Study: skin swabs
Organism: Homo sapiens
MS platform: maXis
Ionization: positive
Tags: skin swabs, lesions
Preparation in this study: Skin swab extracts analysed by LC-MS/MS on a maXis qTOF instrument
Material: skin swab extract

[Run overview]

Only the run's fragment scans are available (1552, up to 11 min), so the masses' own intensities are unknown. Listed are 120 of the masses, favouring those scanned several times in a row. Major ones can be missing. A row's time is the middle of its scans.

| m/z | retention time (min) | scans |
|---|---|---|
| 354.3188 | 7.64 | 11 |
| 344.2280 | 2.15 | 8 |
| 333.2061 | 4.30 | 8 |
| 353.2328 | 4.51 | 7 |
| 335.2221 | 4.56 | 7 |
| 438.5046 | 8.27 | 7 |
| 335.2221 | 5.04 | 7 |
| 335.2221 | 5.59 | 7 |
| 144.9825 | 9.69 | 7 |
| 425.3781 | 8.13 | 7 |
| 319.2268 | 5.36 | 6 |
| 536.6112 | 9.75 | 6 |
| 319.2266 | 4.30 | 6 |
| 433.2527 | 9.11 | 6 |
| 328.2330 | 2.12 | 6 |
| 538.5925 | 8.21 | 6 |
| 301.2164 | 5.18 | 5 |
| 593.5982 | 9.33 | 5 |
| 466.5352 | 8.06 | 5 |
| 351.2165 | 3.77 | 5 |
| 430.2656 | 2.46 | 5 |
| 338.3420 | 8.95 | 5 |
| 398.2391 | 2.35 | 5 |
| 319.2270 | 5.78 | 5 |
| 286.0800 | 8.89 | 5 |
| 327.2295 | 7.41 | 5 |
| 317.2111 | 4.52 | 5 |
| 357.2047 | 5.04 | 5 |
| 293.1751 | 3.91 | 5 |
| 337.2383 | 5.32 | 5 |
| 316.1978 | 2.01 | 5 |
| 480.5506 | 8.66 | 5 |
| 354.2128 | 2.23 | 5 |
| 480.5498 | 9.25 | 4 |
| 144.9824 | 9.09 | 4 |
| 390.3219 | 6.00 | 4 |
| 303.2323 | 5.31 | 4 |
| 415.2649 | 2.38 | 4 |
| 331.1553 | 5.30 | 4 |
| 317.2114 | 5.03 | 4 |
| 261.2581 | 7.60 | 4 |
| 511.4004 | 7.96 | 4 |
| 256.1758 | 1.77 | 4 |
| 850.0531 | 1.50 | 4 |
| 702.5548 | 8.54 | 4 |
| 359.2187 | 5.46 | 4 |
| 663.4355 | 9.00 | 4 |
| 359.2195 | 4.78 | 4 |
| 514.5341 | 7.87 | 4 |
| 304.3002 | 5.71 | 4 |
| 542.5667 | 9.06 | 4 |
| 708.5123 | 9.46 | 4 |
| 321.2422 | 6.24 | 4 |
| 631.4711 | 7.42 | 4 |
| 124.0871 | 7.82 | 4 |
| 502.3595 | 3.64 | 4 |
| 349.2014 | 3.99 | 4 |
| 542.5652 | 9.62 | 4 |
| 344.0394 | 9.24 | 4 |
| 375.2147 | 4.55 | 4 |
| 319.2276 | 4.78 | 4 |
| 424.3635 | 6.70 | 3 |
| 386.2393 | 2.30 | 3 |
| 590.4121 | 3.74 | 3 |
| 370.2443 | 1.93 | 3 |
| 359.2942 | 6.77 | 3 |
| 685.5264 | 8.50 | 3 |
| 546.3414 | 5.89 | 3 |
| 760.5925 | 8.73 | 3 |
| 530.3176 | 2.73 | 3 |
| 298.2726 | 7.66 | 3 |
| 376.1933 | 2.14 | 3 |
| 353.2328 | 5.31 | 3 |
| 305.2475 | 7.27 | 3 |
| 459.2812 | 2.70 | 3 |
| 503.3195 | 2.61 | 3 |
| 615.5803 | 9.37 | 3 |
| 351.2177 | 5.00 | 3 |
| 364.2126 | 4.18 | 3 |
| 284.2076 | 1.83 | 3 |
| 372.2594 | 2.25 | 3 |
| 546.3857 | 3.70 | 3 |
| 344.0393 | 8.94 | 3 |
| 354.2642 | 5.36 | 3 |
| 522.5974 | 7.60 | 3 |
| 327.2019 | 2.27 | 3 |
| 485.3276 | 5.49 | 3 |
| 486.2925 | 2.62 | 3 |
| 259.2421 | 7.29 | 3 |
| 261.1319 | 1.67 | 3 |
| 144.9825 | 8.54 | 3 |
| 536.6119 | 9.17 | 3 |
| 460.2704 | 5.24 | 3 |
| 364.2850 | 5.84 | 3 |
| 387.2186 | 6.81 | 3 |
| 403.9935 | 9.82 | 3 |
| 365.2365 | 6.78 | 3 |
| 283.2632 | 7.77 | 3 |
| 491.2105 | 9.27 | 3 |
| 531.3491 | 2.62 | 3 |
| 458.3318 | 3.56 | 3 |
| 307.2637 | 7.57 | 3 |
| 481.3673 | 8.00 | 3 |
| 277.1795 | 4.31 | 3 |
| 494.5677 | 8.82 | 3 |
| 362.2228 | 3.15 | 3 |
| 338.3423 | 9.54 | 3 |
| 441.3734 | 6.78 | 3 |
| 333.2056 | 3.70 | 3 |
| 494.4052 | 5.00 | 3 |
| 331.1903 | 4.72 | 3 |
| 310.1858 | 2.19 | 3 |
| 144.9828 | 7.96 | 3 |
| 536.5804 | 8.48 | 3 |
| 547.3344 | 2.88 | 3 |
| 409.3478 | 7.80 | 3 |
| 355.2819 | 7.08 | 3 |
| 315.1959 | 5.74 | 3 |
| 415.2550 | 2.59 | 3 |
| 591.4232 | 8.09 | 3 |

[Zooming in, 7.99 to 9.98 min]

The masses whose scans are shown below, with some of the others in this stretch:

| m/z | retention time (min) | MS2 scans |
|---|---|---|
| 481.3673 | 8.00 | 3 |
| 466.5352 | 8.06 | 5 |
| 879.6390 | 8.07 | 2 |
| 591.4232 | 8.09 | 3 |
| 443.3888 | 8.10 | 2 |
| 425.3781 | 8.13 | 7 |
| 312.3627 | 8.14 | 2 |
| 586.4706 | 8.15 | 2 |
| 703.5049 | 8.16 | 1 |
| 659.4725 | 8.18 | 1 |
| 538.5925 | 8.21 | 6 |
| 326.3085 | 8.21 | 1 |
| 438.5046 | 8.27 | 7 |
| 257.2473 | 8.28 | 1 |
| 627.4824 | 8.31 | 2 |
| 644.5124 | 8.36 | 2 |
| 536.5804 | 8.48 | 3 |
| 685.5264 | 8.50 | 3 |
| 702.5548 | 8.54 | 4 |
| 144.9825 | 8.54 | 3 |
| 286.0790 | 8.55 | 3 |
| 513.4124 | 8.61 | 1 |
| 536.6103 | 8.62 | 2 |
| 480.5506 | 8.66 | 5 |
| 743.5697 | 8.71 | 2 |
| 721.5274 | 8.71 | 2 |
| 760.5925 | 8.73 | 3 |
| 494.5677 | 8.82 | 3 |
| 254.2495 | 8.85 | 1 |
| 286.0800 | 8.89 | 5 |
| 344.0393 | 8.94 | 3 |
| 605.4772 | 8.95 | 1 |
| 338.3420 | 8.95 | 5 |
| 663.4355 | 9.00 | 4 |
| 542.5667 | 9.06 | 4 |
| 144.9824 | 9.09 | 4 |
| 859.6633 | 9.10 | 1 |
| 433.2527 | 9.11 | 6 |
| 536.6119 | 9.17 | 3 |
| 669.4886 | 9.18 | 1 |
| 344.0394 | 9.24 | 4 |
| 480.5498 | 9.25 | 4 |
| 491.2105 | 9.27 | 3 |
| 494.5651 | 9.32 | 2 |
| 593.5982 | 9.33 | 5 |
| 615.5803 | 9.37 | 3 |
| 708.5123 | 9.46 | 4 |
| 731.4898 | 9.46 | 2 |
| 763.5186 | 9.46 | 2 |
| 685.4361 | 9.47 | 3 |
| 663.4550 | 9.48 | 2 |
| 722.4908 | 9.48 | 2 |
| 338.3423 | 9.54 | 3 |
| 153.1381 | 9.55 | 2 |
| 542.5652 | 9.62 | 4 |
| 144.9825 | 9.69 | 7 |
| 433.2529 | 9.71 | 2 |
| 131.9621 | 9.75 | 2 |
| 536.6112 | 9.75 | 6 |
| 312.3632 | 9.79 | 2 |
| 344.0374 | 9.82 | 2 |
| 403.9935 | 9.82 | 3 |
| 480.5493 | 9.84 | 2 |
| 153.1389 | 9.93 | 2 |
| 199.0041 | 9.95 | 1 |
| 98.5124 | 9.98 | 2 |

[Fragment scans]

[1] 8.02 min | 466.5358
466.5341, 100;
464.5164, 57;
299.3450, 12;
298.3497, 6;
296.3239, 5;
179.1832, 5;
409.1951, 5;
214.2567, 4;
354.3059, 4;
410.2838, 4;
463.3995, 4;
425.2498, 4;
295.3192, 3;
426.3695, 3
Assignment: Best ion formula, uncertain: C32H68N+. A better scan would help confirm this.

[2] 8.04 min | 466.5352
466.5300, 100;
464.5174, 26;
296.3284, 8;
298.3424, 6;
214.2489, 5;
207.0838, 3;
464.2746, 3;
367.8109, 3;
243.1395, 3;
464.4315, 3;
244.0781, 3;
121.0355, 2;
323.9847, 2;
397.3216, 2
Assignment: Best ion formula, uncertain: C32H68N+.

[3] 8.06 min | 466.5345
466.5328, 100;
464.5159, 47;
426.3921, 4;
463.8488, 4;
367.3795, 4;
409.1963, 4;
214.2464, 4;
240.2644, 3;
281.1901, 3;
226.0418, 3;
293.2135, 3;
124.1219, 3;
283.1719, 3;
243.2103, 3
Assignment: Best ion formula, uncertain: C32H68N+. A better scan would help confirm this.

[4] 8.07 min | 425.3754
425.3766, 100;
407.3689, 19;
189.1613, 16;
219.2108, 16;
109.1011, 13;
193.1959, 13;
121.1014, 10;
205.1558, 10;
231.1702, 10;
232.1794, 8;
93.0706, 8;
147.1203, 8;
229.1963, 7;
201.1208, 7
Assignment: Best ion formula, uncertain: C30H49O+.

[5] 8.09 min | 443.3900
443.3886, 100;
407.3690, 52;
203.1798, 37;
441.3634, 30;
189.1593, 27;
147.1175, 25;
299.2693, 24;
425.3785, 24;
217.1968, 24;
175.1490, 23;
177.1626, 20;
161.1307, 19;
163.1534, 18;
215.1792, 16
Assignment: Ion C30H51O2+, likely [M+H]+ of C30H50O2; structure open.
Chance of each structure for C30H50O2 [M+H]+:
Arnidiol, C=C1CCC2(C)C(O)CC3(C)C(CCC4C5(C)CCC(O)C(C)(C)C5CCC43C)C2C1C, p=7%
3-epi-glochidiol, C=C(C)C1CCC2(C)CCC3(C)C(CCC4C5(C)C(O)CC(O)C(C)(C)C5CCC43C)C12, p=5%
Lup-20(29)-ene-2alpha,3beta-diol, C=C(C)C1CCC2(C)CCC3(C)C(CCC4C5(C)CC(O)C(O)C(C)(C)C5CCC43C)C12, p=3%
not listed, p=85%
Peak assignments:
m/z 147.1175 C11H15+
m/z 161.1307 C12H17+
m/z 175.1490 C13H19+
m/z 177.1626 C13H21+
m/z 203.1798 C15H23+
m/z 215.1792 C16H23+
m/z 217.1968 C16H25+
m/z 407.3690 C30H47+ (loss of 2 H2O)
m/z 425.3785 C30H49O+ (loss of H2O)
m/z 443.3886 C30H51O2+ precursor

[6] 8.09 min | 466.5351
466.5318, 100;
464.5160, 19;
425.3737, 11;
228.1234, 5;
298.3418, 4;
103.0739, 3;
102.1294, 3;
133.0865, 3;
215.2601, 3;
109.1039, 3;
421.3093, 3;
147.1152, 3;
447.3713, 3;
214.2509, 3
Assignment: Best ion formula, uncertain: C32H68N+.

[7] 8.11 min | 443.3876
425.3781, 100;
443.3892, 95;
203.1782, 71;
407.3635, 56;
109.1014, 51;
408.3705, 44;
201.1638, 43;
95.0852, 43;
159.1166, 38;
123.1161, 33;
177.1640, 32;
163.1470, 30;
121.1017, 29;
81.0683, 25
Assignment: Ion C30H51O2+, likely [M+H]+ of C30H50O2; structure open.
Peak assignments:
m/z 81.0683 C6H9+
m/z 95.0852 C7H11+
m/z 109.1014 C8H13+
m/z 121.1017 C9H13+
m/z 123.1161 C9H15+
m/z 159.1166 C12H15+
m/z 163.1470 C12H19+
m/z 177.1640 C13H21+
m/z 201.1638 C15H21+
m/z 203.1782 C15H23+
m/z 407.3635 C30H47+ (loss of 2 H2O)
m/z 425.3781 C30H49O+ (loss of H2O)
m/z 443.3892 C30H51O2+ precursor

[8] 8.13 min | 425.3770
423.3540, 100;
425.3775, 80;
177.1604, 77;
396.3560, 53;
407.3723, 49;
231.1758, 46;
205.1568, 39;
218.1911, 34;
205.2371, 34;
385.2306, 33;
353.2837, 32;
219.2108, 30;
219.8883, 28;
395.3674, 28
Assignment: Best ion formula, uncertain: C30H49O+.

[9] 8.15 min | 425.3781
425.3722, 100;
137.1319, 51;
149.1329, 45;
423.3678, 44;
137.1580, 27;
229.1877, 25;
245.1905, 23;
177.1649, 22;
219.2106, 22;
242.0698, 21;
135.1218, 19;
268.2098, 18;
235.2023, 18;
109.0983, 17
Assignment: Best ion formula, uncertain: C30H49O+.

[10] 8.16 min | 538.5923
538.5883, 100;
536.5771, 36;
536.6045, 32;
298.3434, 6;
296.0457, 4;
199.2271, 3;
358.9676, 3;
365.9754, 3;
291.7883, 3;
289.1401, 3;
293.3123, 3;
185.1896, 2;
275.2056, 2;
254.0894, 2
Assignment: Best ion formula, uncertain: C36H76NO+.

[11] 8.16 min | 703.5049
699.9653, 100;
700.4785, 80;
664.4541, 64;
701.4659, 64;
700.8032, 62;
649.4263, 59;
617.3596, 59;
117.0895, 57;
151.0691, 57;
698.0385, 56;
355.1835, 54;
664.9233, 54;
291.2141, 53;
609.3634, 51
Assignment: Best ion formula, uncertain: C36H72NaO11+. This ion alone may not settle the call.

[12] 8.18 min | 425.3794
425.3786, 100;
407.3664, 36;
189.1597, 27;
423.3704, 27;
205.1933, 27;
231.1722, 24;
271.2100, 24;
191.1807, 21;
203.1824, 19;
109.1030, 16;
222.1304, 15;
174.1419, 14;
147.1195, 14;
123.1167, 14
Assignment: Best ion formula, uncertain: C30H49O+.

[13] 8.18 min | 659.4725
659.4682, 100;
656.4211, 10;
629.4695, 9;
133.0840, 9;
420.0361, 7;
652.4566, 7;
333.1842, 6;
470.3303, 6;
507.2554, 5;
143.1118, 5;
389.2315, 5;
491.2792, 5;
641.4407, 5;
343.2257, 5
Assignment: Ion formula C34H68NaO10+; adduct and structure open. This ion alone may not settle the call.

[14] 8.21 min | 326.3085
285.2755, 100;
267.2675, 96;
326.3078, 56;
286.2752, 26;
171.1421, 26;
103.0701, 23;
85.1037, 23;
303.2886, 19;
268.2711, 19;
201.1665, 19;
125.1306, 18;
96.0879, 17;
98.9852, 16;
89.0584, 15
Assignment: Ion formula C20H40NO2+; adduct and structure open. A better scan would help confirm this.
Peak assignments:
m/z 125.1306 C9H17+
m/z 267.2675 C18H35O+ (loss of C2H5NO)
m/z 285.2755 C18H37O2+ (loss of C2H3N)
m/z 286.2752 C17H36NO2+ (loss of C3H4)
m/z 326.3078 C20H40NO2+ precursor

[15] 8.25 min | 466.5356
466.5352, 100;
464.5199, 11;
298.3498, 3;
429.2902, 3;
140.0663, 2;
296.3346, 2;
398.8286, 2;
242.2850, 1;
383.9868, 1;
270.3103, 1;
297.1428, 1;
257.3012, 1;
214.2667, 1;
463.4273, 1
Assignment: Best ion formula, uncertain: C32H68N+. A better scan would help confirm this.

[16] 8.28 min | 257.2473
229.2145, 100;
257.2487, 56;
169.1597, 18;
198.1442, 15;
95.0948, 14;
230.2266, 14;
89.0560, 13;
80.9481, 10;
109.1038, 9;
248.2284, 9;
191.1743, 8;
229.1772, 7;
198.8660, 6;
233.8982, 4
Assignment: Tentatively Ethyl myristate, CCCCCCCCCCCCCC(=O)OCC or a related isomer (C16H32O2, [M+H]+). Class: Fatty Acyls.
Peak assignments:
m/z 169.1597 C11H21O+ (loss of C5H12O)
m/z 229.2145 C14H29O2+ (loss of C2H4)
m/z 257.2487 C16H33O2+ precursor

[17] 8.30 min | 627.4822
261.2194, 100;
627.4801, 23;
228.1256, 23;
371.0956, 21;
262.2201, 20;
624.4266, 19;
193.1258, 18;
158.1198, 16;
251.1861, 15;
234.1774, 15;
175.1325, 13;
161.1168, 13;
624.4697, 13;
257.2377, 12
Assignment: Formula: undetermined. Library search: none.

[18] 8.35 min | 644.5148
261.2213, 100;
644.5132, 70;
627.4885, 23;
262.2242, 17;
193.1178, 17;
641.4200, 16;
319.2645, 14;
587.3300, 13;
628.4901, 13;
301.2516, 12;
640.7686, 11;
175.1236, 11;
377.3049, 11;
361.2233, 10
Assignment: Neutral losses: NH3 to 627.4885. Formula candidates: C35H70N3O7+ 0.19. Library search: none.

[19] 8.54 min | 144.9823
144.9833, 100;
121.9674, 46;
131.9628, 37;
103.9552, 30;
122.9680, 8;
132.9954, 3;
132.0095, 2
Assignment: Best ion formula, uncertain: C5H2N2NaS+. A better scan would help confirm this. Much of the strong signal is not assigned to this ion.

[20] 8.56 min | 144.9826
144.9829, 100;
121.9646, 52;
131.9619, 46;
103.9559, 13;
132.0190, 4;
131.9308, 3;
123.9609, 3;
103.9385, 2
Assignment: Best ion formula, uncertain: C5H2N2NaS+. A better scan would help confirm this. Much of the strong signal is not assigned to this ion.

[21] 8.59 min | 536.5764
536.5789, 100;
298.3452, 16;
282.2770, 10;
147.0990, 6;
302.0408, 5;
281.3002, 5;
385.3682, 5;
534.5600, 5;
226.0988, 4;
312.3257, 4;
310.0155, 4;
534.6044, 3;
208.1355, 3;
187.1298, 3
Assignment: Best ion formula, uncertain: C36H74NO+.

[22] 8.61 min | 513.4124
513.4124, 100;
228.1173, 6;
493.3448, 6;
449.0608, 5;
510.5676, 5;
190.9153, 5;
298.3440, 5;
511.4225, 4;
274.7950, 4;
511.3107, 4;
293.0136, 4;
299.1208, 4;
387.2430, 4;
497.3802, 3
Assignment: Ion formula C28H58NaO6+; adduct and structure open. This ion alone may not settle the call.

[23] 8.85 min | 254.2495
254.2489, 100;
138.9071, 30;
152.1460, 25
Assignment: Best ion formula, uncertain: C16H32NO+. A better scan would help confirm this.

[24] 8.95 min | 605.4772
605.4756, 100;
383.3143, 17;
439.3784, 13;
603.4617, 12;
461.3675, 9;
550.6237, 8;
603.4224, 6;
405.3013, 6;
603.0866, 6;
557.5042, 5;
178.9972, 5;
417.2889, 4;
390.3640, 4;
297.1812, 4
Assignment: Best ion formula, uncertain: C35H66NaO6+.

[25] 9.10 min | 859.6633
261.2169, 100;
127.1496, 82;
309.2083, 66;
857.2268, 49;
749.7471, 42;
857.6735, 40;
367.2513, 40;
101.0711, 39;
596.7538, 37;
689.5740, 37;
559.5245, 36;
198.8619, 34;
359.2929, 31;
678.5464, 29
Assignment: Small ions: 127.1496 C9H19+, 101.0711 C4H9N2O+. Formula: undetermined. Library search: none.

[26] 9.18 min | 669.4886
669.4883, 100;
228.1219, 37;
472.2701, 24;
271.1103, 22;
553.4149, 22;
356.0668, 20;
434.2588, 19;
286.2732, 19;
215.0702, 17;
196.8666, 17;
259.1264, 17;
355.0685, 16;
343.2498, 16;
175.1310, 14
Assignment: Best ion formula, uncertain: C36H70NaO9+. This ion alone may not settle the call.

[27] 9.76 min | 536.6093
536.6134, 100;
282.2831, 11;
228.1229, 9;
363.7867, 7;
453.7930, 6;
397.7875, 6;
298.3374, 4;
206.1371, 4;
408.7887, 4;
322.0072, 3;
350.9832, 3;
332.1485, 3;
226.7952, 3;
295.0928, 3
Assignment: Best ion formula, uncertain: C37H78N+. A better scan would help confirm this.

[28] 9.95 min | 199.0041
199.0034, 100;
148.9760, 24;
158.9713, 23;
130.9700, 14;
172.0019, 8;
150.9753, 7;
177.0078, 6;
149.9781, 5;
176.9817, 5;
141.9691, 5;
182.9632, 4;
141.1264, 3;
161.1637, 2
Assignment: Likely inorganic or metal-containing ion.

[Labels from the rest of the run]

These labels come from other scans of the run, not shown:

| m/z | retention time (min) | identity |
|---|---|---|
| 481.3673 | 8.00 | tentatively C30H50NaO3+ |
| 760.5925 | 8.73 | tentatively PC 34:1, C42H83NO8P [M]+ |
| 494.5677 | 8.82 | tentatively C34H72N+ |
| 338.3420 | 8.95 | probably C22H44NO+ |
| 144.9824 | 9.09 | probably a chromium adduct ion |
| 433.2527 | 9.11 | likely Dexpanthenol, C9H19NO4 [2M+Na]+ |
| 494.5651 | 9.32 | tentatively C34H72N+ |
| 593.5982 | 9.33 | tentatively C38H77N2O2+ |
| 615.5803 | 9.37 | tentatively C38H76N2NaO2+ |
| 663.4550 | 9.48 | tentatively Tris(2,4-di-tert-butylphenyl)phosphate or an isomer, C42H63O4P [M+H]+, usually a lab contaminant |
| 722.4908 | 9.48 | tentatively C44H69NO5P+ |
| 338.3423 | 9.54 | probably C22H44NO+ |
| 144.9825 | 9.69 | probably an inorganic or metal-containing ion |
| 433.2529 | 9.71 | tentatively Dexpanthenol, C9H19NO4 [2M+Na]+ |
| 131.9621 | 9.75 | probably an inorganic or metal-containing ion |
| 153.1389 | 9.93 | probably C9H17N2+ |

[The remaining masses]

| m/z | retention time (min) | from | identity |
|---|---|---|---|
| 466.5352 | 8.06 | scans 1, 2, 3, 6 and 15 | tentatively C32H68N+ |
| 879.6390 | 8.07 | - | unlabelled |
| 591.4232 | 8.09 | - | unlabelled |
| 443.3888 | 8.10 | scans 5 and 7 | probably C30H50O2 [M+H]+ |
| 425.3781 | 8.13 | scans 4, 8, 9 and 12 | tentatively C30H49O+ |
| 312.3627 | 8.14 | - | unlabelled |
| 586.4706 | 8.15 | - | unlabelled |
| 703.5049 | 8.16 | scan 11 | tentatively C36H72NaO11+ |
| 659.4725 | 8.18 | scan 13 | probably C34H68NaO10+ |
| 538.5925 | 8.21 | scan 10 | tentatively C36H76NO+ |
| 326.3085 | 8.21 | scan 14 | probably C20H40NO2+ |
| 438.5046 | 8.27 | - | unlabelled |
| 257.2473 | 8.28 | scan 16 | tentatively Ethyl myristate or an isomer, C16H32O2 [M+H]+ |
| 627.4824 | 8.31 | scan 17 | unlabelled |
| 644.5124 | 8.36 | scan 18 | unlabelled |
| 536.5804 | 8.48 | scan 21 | tentatively C36H74NO+ |
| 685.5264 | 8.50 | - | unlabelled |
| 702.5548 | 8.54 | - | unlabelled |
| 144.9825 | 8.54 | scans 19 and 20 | tentatively C5H2N2NaS+ (the spectrum may be mixed) |
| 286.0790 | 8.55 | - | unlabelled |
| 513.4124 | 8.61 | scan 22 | probably C28H58NaO6+ |
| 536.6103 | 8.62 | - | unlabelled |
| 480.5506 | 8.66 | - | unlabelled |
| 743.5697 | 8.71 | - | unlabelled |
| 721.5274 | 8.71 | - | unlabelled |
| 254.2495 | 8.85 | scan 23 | tentatively C16H32NO+ |
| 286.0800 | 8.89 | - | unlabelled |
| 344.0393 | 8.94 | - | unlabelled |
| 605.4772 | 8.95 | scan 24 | tentatively C35H66NaO6+ |
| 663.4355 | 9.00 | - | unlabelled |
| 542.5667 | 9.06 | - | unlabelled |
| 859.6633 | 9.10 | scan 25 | unlabelled |
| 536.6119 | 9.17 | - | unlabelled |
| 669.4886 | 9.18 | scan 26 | tentatively C36H70NaO9+ |
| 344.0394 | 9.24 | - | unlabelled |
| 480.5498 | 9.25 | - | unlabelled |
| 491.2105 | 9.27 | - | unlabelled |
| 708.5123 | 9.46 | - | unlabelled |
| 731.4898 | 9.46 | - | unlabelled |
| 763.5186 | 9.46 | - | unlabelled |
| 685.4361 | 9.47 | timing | probably [M+Na]+ of the molecule that gives 663.4550 (tentatively Tris(2,4-di-tert-butylphenyl)phosphate or an isomer), usually a lab contaminant |
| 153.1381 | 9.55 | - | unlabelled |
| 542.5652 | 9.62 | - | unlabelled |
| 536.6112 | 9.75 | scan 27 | tentatively C37H78N+ |
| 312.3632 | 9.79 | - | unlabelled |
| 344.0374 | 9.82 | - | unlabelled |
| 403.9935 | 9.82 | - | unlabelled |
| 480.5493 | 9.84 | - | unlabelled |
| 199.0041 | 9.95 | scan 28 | probably an inorganic or metal-containing ion |
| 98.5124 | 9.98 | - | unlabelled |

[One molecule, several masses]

- At 9.48 min, 2 masses probably come from one molecule, tentatively Tris(2,4-di-tert-butylphenyl)phosphate or an isomer (C42H63O4P), usually a lab contaminant: 663.4550 [M+H]+ and 685.4361 [M+Na]+.